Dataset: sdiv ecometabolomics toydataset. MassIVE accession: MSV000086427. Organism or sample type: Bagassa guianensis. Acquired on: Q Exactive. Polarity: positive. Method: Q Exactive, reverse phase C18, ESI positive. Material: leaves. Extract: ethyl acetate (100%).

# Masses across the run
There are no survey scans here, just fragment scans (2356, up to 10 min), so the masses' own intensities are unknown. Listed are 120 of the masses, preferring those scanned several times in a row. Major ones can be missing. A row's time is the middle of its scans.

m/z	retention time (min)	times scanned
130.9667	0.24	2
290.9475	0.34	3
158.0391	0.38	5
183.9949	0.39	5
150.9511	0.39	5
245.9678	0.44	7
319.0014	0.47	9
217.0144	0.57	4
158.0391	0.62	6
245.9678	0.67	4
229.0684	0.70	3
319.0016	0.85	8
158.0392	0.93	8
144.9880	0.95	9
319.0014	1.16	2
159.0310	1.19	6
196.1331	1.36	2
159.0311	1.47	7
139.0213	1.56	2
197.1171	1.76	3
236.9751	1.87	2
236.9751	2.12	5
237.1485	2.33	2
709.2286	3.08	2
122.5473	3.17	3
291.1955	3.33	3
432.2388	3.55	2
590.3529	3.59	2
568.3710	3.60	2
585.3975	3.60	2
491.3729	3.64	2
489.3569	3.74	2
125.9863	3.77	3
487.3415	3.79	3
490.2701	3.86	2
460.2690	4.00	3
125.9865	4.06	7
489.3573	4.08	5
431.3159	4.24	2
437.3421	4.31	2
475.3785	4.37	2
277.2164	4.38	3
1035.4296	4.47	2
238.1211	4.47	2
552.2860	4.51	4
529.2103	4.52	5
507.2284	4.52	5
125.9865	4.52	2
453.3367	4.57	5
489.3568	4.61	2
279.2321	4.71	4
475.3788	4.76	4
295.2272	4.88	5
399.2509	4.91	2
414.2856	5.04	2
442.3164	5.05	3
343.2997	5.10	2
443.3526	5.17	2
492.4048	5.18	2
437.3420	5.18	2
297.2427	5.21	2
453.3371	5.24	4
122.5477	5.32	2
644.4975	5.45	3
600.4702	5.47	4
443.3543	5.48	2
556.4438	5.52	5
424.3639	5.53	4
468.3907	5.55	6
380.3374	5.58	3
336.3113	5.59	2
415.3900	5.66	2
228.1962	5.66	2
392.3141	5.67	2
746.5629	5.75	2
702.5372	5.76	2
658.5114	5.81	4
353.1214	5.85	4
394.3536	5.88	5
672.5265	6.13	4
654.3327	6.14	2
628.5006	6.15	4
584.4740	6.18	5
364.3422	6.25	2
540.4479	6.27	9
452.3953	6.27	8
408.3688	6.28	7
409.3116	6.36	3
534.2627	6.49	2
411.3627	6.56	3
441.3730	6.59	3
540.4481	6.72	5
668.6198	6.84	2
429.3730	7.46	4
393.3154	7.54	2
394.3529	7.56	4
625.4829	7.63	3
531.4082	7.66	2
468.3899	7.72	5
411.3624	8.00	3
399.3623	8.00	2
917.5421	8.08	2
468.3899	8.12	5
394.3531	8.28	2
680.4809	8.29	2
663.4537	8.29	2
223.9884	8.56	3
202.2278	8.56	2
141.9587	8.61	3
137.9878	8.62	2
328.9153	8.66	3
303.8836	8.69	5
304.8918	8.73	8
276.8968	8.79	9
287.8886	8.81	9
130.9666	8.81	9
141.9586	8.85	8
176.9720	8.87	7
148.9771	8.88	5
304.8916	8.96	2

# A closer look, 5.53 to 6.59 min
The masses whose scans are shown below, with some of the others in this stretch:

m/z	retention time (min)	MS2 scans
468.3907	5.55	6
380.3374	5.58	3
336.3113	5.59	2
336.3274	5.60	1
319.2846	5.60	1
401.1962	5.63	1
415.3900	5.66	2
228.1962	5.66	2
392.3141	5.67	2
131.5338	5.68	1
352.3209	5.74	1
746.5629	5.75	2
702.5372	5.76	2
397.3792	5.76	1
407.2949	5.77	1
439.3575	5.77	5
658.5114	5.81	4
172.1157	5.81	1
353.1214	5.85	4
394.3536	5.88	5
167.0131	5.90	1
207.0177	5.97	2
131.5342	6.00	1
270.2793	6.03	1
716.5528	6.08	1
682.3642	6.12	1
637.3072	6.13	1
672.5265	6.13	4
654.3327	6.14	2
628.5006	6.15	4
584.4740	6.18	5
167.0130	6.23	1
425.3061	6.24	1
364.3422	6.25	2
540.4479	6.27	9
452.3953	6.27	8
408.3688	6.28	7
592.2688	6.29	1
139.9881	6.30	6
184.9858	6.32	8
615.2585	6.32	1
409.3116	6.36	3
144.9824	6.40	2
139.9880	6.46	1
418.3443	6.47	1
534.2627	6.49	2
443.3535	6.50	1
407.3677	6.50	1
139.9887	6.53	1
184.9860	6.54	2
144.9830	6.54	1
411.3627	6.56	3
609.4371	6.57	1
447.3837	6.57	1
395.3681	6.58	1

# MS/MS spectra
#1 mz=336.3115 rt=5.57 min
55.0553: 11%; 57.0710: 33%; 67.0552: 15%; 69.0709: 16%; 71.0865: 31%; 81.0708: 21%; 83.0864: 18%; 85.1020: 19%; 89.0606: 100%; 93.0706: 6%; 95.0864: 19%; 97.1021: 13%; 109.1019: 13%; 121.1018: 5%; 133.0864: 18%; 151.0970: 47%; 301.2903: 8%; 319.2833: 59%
Tentatively Triethylene Glycol Monododecyl Ether, CCCCCCCCCCCCOCCOCCOCCO or a related isomer (C18H38O4, [M+NH4]+). Estimated probability 0.69.
Assigned peaks: m/z 151.0970 C6H15O4+ (C12H27N lost); m/z 121.1018 C9H13+; m/z 109.1019 C8H13+; m/z 97.1021 C7H13+; m/z 95.0864 C7H11+; m/z 93.0706 C7H9+; m/z 85.1020 C6H13+; m/z 83.0864 C6H11+; m/z 81.0708 C6H9+; m/z 71.0865 C5H11+; m/z 69.0709 C5H9+; m/z 67.0552 C5H7+; m/z 57.0710 C4H9+; m/z 55.0553 C4H7+

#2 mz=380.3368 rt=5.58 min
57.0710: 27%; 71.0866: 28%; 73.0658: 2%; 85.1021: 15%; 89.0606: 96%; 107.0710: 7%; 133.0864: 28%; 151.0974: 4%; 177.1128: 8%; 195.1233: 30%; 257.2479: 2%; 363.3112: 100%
[M+NH4]+ of C20H42O5; probably 3,6,9,12-Tetraoxatetracosan-1-ol, CCCCCCCCCCCCOCCOCCOCCOCCO or a near isomer. Estimated probability 0.77. Class: Organooxygen compounds.
Assigned peaks: m/z 363.3112 C20H43O5+ (NH3 lost); m/z 195.1233 C8H19O5+ (C12H27N lost); m/z 151.0974 C6H15O4+; m/z 107.0710 C4H11O3+; m/z 85.1021 C6H13+; m/z 71.0866 C5H11+; m/z 57.0710 C4H9+

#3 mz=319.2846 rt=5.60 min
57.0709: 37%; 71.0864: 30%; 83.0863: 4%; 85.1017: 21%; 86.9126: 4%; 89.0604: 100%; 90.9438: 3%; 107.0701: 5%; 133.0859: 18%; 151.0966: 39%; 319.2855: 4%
Appears at about the same time as scan 1, and together they fit one molecule, C18H38O4, as [M+NH4]+ there and [M+H]+ here. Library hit: Triethylene Glycol Monododecyl Ether; C18H38O4; [M+H]+; C(CO)OCCOCCOCCCCCCCCCCCC. Chain, branch and double-bond positions are not determined.
Assigned peaks: m/z 319.2855 precursor; m/z 151.0966 C6H15O4+ (C12H24 lost); m/z 107.0701 C4H11O3+; m/z 85.1017 C6H13+; m/z 71.0864 C5H11+; m/z 57.0709 C4H9+

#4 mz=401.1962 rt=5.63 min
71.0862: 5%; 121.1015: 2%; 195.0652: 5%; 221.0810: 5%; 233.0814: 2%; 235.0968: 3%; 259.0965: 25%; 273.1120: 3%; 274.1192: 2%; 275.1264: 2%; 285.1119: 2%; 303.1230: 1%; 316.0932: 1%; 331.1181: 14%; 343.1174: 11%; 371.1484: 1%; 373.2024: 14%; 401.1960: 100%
C23H29O6+; most likely C23H28O6 as [M+H]+. No structure assigned. Estimated probability 0.92.
Assigned peaks: m/z 401.1960 precursor; m/z 373.2024 C22H29O5+ (CO lost); m/z 331.1181 C18H19O6+ (C5H10 lost); m/z 303.1230 C17H19O5+ (C6H10O lost); m/z 273.1120 C16H17O4+ (C7H12O2 lost); m/z 259.0965 C15H15O4+ (C8H14O2 lost); m/z 235.0968 C13H15O4+ (C10H14O2 lost); m/z 233.0814 C13H13O4+ (C10H16O2 lost); m/z 221.0810 C12H13O4+ (C11H16O2 lost); m/z 195.0652 C10H11O4+; m/z 121.1015 C9H13+; m/z 71.0862 C5H11+
Chance of each structure for C23H28O6 [M+H]+: CC(=O)c1c(O)cc2c(c1O)C(CC(C)C)C1=C(O2)C(C)(C)C(=O)C(C)(C)C1=O: 0.24; CC(=O)c1c(O)cc(O)c2c1OC1=C(C(=O)C(C)(C)C(=O)C1(C)C)C2CC(C)C: 0.16; CCC(=O)c1c(O)cc2c(c1O)C(C(C)C)C1=C(O2)C(C)(C)C(=O)C(C)(C)C1=O (in silico): 0.03; CC(C)CC(=O)c1c(O)cc2c(c1O)C(C)C1=C(O2)C(C)(C)C(=O)C(C)(C)C1=O: 0.03; other: 0.54

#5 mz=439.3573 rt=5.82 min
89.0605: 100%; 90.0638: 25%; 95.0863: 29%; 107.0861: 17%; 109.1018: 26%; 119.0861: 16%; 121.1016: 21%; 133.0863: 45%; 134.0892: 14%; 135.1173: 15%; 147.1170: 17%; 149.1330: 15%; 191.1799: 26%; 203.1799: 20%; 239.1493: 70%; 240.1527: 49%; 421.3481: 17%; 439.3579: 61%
C30H47O2+; most likely C30H48O3 as [M+H-H2O]+. No structure assigned. Estimated probability 0.74. Class: Prenol lipids. A better scan would help confirm this.
Assigned peaks: m/z 439.3579 precursor; m/z 421.3481 C30H45O+ (H2O lost); m/z 240.1527 C17H20O+•; m/z 203.1799 C15H23+; m/z 191.1799 C14H23+; m/z 149.1330 C11H17+; m/z 147.1170 C11H15+; m/z 135.1173 C10H15+; m/z 121.1016 C9H13+; m/z 119.0861 C9H11+; m/z 109.1018 C8H13+; m/z 107.0861 C8H11+; m/z 95.0863 C7H11+
Chance of each structure for C30H48O3 [M+H-H2O]+: Ursolic acid, CC1CCC2(C(=O)O)CCC3(C)C(=CCC4C5(C)CCC(O)C(C)(C)C5CCC43C)C2C1C: 0.27; Oleanolic acid, CC1(C)CCC2(C(=O)O)CCC3(C)C(=CCC4C5(C)CCC(O)C(C)(C)C5CCC43C)C2C1: 0.10; Betulinic Acid, C=C(C)C1CCC2(C(=O)O)CCC3(C)C(CCC4C5(C)CCC(O)C(C)(C)C5CCC43C)C12: 0.09; Katonic acid, CC1(C(=O)O)CCC2(C)CCC3(C)C(=CCC4C5(C)CCC(O)C(C)(C)C5CCC43C)C2C1: 0.08; Ursolic acid (Malol), CC1CC(C(=O)O)C2CCC3(C)C(=CCC4C5(C)CCC(O)C(C)(C)C5CCC43C)C2C1C: 0.07; other: 0.39

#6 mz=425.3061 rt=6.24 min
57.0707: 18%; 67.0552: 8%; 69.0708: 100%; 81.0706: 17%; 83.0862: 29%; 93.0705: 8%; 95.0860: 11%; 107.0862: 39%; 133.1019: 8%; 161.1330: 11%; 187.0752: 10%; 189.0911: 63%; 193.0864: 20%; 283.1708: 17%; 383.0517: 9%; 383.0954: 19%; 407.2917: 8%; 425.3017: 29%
Best ion formula, uncertain: C28H41O3+. A better scan would help confirm this. Estimated probability 0.83.
Assigned peaks: m/z 425.3017 precursor; m/z 283.1708 C19H23O2+ (C9H18O lost); m/z 193.0864 C11H13O3+; m/z 189.0911 C12H13O2+; m/z 187.0752 C12H11O2+; m/z 161.1330 C12H17+; m/z 133.1019 C10H13+; m/z 107.0862 C8H11+; m/z 95.0860 C7H11+; m/z 93.0705 C7H9+; m/z 83.0862 C6H11+; m/z 81.0706 C6H9+; m/z 69.0708 C5H9+; m/z 67.0552 C5H7+; m/z 57.0707 C4H9+

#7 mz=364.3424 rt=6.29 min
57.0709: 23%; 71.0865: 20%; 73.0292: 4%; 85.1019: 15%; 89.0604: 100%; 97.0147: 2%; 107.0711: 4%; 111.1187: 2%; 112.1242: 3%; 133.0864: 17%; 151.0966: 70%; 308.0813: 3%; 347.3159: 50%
Tentatively 2-[2-(2-tetradecoxyethoxy)ethoxy]ethanol, CCCCCCCCCCCCCCOCCOCCOCCO or a related isomer (C20H42O4, [M+NH4]+). Estimated probability 0.59. Class: Organooxygen compounds.
Assigned peaks: m/z 347.3159 C20H43O4+ (NH3 lost); m/z 151.0966 C6H15O4+; m/z 107.0711 C4H11O3+; m/z 85.1019 C6H13+; m/z 73.0292 C3H5O2+; m/z 71.0865 C5H11+; m/z 57.0709 C4H9+

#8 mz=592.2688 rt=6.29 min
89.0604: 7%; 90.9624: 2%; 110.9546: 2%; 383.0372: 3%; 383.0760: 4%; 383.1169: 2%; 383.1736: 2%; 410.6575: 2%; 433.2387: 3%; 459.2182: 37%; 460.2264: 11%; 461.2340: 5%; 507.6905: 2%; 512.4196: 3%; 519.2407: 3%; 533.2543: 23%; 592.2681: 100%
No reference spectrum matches. No formula scored well. Neutral losses: C5H8O4 to 460.2264.

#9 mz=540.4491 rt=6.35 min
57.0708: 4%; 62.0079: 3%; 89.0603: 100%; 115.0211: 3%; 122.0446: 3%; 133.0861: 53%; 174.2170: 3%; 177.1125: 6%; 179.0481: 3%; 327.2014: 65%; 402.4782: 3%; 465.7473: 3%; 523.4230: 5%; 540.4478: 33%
Tentatively CCCCCCCCCCCCCCOCCOCCOCCOCCOCCOCCOCCO or a related isomer (C28H58O8, [M+NH4]+). Estimated probability 0.61. Class: Organooxygen compounds.
Assigned peaks: m/z 540.4478 precursor; m/z 523.4230 C28H59O8+ (NH3 lost); m/z 327.2014 C14H31O8+; m/z 57.0708 C4H9+

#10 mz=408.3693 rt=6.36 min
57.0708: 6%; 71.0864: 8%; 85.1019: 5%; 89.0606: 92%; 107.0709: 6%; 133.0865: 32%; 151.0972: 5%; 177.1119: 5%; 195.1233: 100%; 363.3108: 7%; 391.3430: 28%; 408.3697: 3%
Tentatively 2-[2-[2-(2-tetradecoxyethoxy)ethoxy]ethoxy]ethanol, CCCCCCCCCCCCCCOCCOCCOCCOCCO or a related isomer (C22H46O5, [M+NH4]+). Estimated probability 0.68. Class: Organooxygen compounds.
Assigned peaks: m/z 408.3697 precursor; m/z 391.3430 C22H47O5+ (NH3 lost); m/z 363.3108 C20H43O5+ (C2H7N lost); m/z 195.1233 C8H19O5+; m/z 151.0972 C6H15O4+; m/z 107.0709 C4H11O3+; m/z 85.1019 C6H13+; m/z 71.0864 C5H11+; m/z 57.0708 C4H9+

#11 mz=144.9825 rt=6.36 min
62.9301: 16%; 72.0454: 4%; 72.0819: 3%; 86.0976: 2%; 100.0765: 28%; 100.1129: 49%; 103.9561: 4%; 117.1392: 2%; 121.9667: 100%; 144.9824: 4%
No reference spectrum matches. No formula scored well.

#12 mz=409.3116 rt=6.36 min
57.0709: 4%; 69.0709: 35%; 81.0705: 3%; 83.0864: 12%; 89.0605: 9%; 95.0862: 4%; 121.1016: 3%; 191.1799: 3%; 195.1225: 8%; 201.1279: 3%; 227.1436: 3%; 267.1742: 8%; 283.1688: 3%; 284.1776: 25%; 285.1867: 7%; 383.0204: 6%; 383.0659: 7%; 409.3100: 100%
Best ion formula, uncertain: C28H41O2+. A better scan would help confirm this. Estimated probability 0.89.
Assigned peaks: m/z 409.3100 precursor; m/z 285.1867 C19H25O2+ (C9H16 lost); m/z 284.1776 C19H24O2+•; m/z 267.1742 C19H23O+ (C9H18O lost); m/z 227.1436 C16H19O+ (C12H22O lost); m/z 201.1279 C14H17O+; m/z 191.1799 C14H23+; m/z 121.1016 C9H13+; m/z 95.0862 C7H11+; m/z 83.0864 C6H11+; m/z 81.0705 C6H9+; m/z 69.0709 C5H9+; m/z 57.0709 C4H9+

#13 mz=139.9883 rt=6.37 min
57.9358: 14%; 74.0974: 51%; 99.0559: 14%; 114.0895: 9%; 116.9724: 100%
Reads as inorganic or metal-containing ion. A better scan would help confirm this. Estimated probability 0.78.

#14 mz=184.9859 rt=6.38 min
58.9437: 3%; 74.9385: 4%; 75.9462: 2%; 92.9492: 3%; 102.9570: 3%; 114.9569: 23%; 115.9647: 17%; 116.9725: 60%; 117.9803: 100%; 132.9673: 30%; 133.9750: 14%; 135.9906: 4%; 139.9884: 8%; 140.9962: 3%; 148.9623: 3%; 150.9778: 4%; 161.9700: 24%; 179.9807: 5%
Reads as inorganic or metal-containing ion. Estimated probability 0.80.

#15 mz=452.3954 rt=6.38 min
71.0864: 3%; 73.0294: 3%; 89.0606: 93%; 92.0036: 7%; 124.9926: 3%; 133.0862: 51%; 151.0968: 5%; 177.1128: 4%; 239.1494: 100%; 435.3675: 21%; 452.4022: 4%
[M+NH4]+ of C24H50O6; probably CCCCCCCCCCCCCCOCCOCCOCCOCCOCCO or a near isomer. Estimated probability 0.75. Class: Organooxygen compounds.
Assigned peaks: m/z 239.1494 C10H23O6+; m/z 151.0968 C6H15O4+

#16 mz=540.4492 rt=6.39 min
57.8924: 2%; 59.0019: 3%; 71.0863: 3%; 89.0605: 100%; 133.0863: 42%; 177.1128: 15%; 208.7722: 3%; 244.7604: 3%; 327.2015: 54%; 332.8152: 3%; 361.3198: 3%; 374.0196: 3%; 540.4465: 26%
Tentatively CCCCCCCCCCCCCCOCCOCCOCCOCCOCCOCCOCCO or a related isomer (C28H58O8, [M+NH4]+). Estimated probability 0.60. Class: Organooxygen compounds.
Assigned peaks: m/z 540.4465 precursor; m/z 327.2015 C14H31O8+

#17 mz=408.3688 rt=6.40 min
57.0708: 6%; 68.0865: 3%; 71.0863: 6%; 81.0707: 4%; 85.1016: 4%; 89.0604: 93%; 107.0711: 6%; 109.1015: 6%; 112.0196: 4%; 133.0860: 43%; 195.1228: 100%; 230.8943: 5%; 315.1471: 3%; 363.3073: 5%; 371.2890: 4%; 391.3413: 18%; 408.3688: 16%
C22H50NO5+; most likely C22H46O5 as [M+NH4]+. No structure assigned. Estimated probability 0.82. Class: Organooxygen compounds.
Assigned peaks: m/z 408.3688 precursor; m/z 195.1228 C8H19O5+; m/z 109.1015 C8H13+; m/z 107.0711 C4H11O3+; m/z 85.1016 C6H13+; m/z 71.0863 C5H11+; m/z 57.0708 C4H9+
Chance of each structure for C22H46O5 [M+NH4]+: 2-[2-[2-(2-tetradecoxyethoxy)ethoxy]ethoxy]ethanol, CCCCCCCCCCCCCCOCCOCCOCCOCCO: 0.26; CCCCCCCCCCCCC(C)OCCOCCOCCOCCO (in silico): 0.03; other: 0.71

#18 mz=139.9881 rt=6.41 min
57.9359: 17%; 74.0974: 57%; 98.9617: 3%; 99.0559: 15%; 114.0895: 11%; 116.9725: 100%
Reads as inorganic or metal-containing ion. A better scan would help confirm this. Estimated probability 0.78.

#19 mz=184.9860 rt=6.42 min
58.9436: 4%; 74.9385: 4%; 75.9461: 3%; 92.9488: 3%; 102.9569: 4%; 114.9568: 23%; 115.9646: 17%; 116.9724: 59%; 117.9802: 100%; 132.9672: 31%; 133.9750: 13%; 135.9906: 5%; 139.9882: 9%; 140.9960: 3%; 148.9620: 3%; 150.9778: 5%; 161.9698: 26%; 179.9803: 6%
Reads as inorganic or metal-containing ion. Estimated probability 0.80.

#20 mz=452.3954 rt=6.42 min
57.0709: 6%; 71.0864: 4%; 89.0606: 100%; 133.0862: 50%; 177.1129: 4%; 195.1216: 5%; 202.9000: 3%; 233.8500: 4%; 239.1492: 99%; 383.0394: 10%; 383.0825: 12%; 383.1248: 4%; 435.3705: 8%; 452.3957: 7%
[M+NH4]+ of C24H50O6; probably CCCCCCCCCCCCCCOCCOCCOCCOCCOCCO or a near isomer. Estimated probability 0.74. Class: Organooxygen compounds.
Assigned peaks: m/z 452.3957 precursor; m/z 435.3705 C24H51O6+ (NH3 lost); m/z 239.1492 C10H23O6+; m/z 71.0864 C5H11+; m/z 57.0709 C4H9+

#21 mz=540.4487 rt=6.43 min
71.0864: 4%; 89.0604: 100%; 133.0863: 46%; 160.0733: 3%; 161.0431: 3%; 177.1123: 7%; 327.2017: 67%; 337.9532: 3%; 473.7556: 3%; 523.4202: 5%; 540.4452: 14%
Tentatively CCCCCCCCCCCCCCOCCOCCOCCOCCOCCOCCOCCO or a related isomer (C28H58O8, [M+NH4]+). Estimated probability 0.61. Class: Organooxygen compounds.
Assigned peaks: m/z 540.4452 precursor; m/z 523.4202 C28H59O8+ (NH3 lost); m/z 327.2017 C14H31O8+

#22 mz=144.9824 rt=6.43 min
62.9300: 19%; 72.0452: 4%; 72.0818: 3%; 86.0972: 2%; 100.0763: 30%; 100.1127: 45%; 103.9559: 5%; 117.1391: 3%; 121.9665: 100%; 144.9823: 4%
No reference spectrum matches. No formula scored well.

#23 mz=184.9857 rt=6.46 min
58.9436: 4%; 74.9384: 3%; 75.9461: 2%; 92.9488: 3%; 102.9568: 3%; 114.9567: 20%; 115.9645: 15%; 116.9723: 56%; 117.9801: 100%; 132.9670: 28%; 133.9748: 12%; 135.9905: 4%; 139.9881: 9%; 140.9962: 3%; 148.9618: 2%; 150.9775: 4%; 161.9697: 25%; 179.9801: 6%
Reads as inorganic or metal-containing ion. Estimated probability 0.80.

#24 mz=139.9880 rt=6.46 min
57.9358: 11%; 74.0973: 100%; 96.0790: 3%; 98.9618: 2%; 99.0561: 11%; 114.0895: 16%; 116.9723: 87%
Reads as inorganic or metal-containing ion. A better scan would help confirm this. Estimated probability 0.78.

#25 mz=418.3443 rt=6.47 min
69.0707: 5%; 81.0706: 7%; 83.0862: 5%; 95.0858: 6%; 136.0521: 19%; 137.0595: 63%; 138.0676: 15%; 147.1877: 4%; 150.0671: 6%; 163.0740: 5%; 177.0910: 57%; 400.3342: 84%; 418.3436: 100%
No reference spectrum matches. Candidate ion formulas, none certain: C25H44N3O2+ 0.75. The first would be C25H43N3O2 as [M+H]+. If C25H44N3O2+: fragments: 400.3342 C25H42N3O+, 177.0910 C11H13O2+, 150.0671 C7H8N3O+, 138.0676 C6H8N3O+, 137.0595 C8H9O2+, 95.0858 C7H11+, 83.0862 C6H11+, 81.0706 C6H9+, 69.0707 C5H9+. Neutral losses: H2O to 400.3342.

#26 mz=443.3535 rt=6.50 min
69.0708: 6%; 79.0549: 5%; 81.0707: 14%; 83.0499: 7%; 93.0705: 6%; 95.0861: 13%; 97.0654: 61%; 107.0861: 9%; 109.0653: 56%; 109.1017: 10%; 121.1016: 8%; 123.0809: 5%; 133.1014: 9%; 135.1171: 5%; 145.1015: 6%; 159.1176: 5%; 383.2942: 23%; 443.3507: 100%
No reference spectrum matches. No formula scored well.

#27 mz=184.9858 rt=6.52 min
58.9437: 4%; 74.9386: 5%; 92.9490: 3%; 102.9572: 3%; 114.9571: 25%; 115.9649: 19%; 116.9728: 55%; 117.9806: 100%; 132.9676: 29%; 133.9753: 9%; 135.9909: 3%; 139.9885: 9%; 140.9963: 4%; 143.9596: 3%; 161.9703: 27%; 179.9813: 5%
Reads as inorganic or metal-containing ion. Estimated probability 0.80.

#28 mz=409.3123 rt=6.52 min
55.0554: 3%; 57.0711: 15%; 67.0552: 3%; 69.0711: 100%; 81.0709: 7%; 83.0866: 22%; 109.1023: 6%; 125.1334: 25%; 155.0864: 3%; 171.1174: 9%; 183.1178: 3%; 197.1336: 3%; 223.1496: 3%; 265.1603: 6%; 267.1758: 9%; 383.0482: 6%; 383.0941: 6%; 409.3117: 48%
Best ion formula, uncertain: C28H41O2+. May be an in-source fragment. Estimated probability 0.61.
Assigned peaks: m/z 409.3117 precursor; m/z 267.1758 C19H23O+ (C9H18O lost); m/z 265.1603 C19H21O+ (C9H20O lost); m/z 171.1174 C13H15+; m/z 125.1334 C9H17+; m/z 109.1023 C8H13+; m/z 83.0866 C6H11+; m/z 81.0709 C6H9+; m/z 69.0711 C5H9+; m/z 57.0711 C4H9+

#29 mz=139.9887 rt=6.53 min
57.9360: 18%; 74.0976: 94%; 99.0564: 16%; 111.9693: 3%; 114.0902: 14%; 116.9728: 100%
Reads as inorganic or metal-containing ion. A better scan would help confirm this. Estimated probability 0.56.

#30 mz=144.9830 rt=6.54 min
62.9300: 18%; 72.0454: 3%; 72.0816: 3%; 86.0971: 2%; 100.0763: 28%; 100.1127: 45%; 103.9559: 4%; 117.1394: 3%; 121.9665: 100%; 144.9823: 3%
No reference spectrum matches. No formula scored well.

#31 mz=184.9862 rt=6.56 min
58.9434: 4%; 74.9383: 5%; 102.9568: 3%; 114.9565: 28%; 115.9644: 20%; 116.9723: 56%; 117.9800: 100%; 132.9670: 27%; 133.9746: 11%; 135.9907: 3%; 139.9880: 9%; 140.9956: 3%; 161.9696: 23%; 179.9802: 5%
Reads as inorganic or metal-containing ion. Estimated probability 0.80.

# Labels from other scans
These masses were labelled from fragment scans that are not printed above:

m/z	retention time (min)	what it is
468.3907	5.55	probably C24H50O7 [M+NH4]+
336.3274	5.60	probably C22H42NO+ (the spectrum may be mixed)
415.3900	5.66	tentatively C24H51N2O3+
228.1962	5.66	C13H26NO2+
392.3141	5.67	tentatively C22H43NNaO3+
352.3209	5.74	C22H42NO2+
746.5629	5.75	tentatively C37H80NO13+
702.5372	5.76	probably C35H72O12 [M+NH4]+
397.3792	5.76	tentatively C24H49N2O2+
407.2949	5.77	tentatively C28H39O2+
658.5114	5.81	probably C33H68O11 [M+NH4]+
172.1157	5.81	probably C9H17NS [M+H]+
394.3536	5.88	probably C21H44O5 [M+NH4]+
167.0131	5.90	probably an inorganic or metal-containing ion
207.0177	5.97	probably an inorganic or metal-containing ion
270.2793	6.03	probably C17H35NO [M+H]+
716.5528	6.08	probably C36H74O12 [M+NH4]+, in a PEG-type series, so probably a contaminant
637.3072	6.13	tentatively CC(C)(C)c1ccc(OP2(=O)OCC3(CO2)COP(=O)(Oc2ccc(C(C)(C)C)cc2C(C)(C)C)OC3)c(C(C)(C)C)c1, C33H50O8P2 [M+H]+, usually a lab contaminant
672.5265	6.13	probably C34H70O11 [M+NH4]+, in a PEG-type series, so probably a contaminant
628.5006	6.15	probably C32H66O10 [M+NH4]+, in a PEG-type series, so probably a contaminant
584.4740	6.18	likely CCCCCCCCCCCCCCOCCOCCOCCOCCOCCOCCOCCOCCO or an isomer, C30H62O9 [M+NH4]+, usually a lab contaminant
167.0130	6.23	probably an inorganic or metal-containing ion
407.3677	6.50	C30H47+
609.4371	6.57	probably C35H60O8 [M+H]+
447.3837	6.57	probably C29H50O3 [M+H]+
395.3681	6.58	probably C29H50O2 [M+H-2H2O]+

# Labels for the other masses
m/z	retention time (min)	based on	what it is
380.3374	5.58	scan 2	likely 3,6,9,12-Tetraoxatetracosan-1-ol or an isomer, C20H42O5 [M+NH4]+, usually a lab contaminant
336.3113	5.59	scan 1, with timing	probably [M+NH4]+ of the molecule that gives 319.2846 (putatively Triethylene Glycol Monododecyl Ether or an isomer), usually a lab contaminant
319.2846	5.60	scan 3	putatively Triethylene Glycol Monododecyl Ether or an isomer, C18H38O4 [M+H]+, usually a lab contaminant
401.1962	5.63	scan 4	probably C23H28O6 [M+H]+
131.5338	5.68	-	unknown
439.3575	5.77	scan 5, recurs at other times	probably C30H48O3 [M+H-H2O]+ (perhaps background, or a peak's tail)
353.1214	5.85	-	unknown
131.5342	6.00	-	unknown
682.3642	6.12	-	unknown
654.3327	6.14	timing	probably [M+NH4]+ of the molecule that gives 637.3072 (C33H50O8P2), usually a lab contaminant
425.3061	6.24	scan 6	tentatively C28H41O3+
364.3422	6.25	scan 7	tentatively 2-[2-(2-tetradecoxyethoxy)ethoxy]ethanol or an isomer, C20H42O4 [M+NH4]+, usually a lab contaminant
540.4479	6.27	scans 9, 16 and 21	tentatively CCCCCCCCCCCCCCOCCOCCOCCOCCOCCOCCOCCO or an isomer, C28H58O8 [M+NH4]+, usually a lab contaminant
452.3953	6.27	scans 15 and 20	likely CCCCCCCCCCCCCCOCCOCCOCCOCCOCCO or an isomer, C24H50O6 [M+NH4]+, usually a lab contaminant
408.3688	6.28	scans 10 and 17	tentatively 2-[2-[2-(2-tetradecoxyethoxy)ethoxy]ethoxy]ethanol or an isomer, C22H46O5 [M+NH4]+, usually a lab contaminant
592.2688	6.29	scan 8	unknown
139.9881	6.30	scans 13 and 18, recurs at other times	probably an inorganic or metal-containing ion (perhaps background, or a peak's tail)
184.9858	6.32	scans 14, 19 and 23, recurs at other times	probably an inorganic or metal-containing ion (perhaps background, or a peak's tail)
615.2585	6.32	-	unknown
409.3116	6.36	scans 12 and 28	tentatively C28H41O2+
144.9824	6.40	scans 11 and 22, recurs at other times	unknown (perhaps background, or a peak's tail)
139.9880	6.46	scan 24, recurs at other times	probably an inorganic or metal-containing ion (perhaps background, or a peak's tail)
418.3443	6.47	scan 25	unknown
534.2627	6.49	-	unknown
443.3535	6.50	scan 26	unknown
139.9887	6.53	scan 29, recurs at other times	probably an inorganic or metal-containing ion (perhaps background, or a peak's tail)
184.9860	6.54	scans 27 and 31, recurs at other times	probably an inorganic or metal-containing ion (perhaps background, or a peak's tail)
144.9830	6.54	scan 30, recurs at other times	unknown (perhaps background, or a peak's tail)
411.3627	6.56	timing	probably [M+H-2H2O]+ of the molecule that gives 447.3837 (C29H50O3)

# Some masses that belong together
- At 5.60 min, 2 masses probably come from one molecule, putatively Triethylene Glycol Monododecyl Ether or an isomer (C18H38O4), usually a lab contaminant: 319.2846 [M+H]+ and 336.3113 [M+NH4]+.
- At 6.13 min, 2 masses probably come from one molecule, tentatively CC(C)(C)c1ccc(OP2(=O)OCC3(CO2)COP(=O)(Oc2ccc(C(C)(C)C)cc2C(C)(C)C)OC3)c(C(C)(C)C)c1 (C33H50O8P2), usually a lab contaminant: 637.3072 [M+H]+ and 654.3327 [M+NH4]+.
- At 6.57 min, 2 masses probably come from one molecule, C29H50O3: 447.3837 [M+H]+ and 411.3627 [M+H-2H2O]+.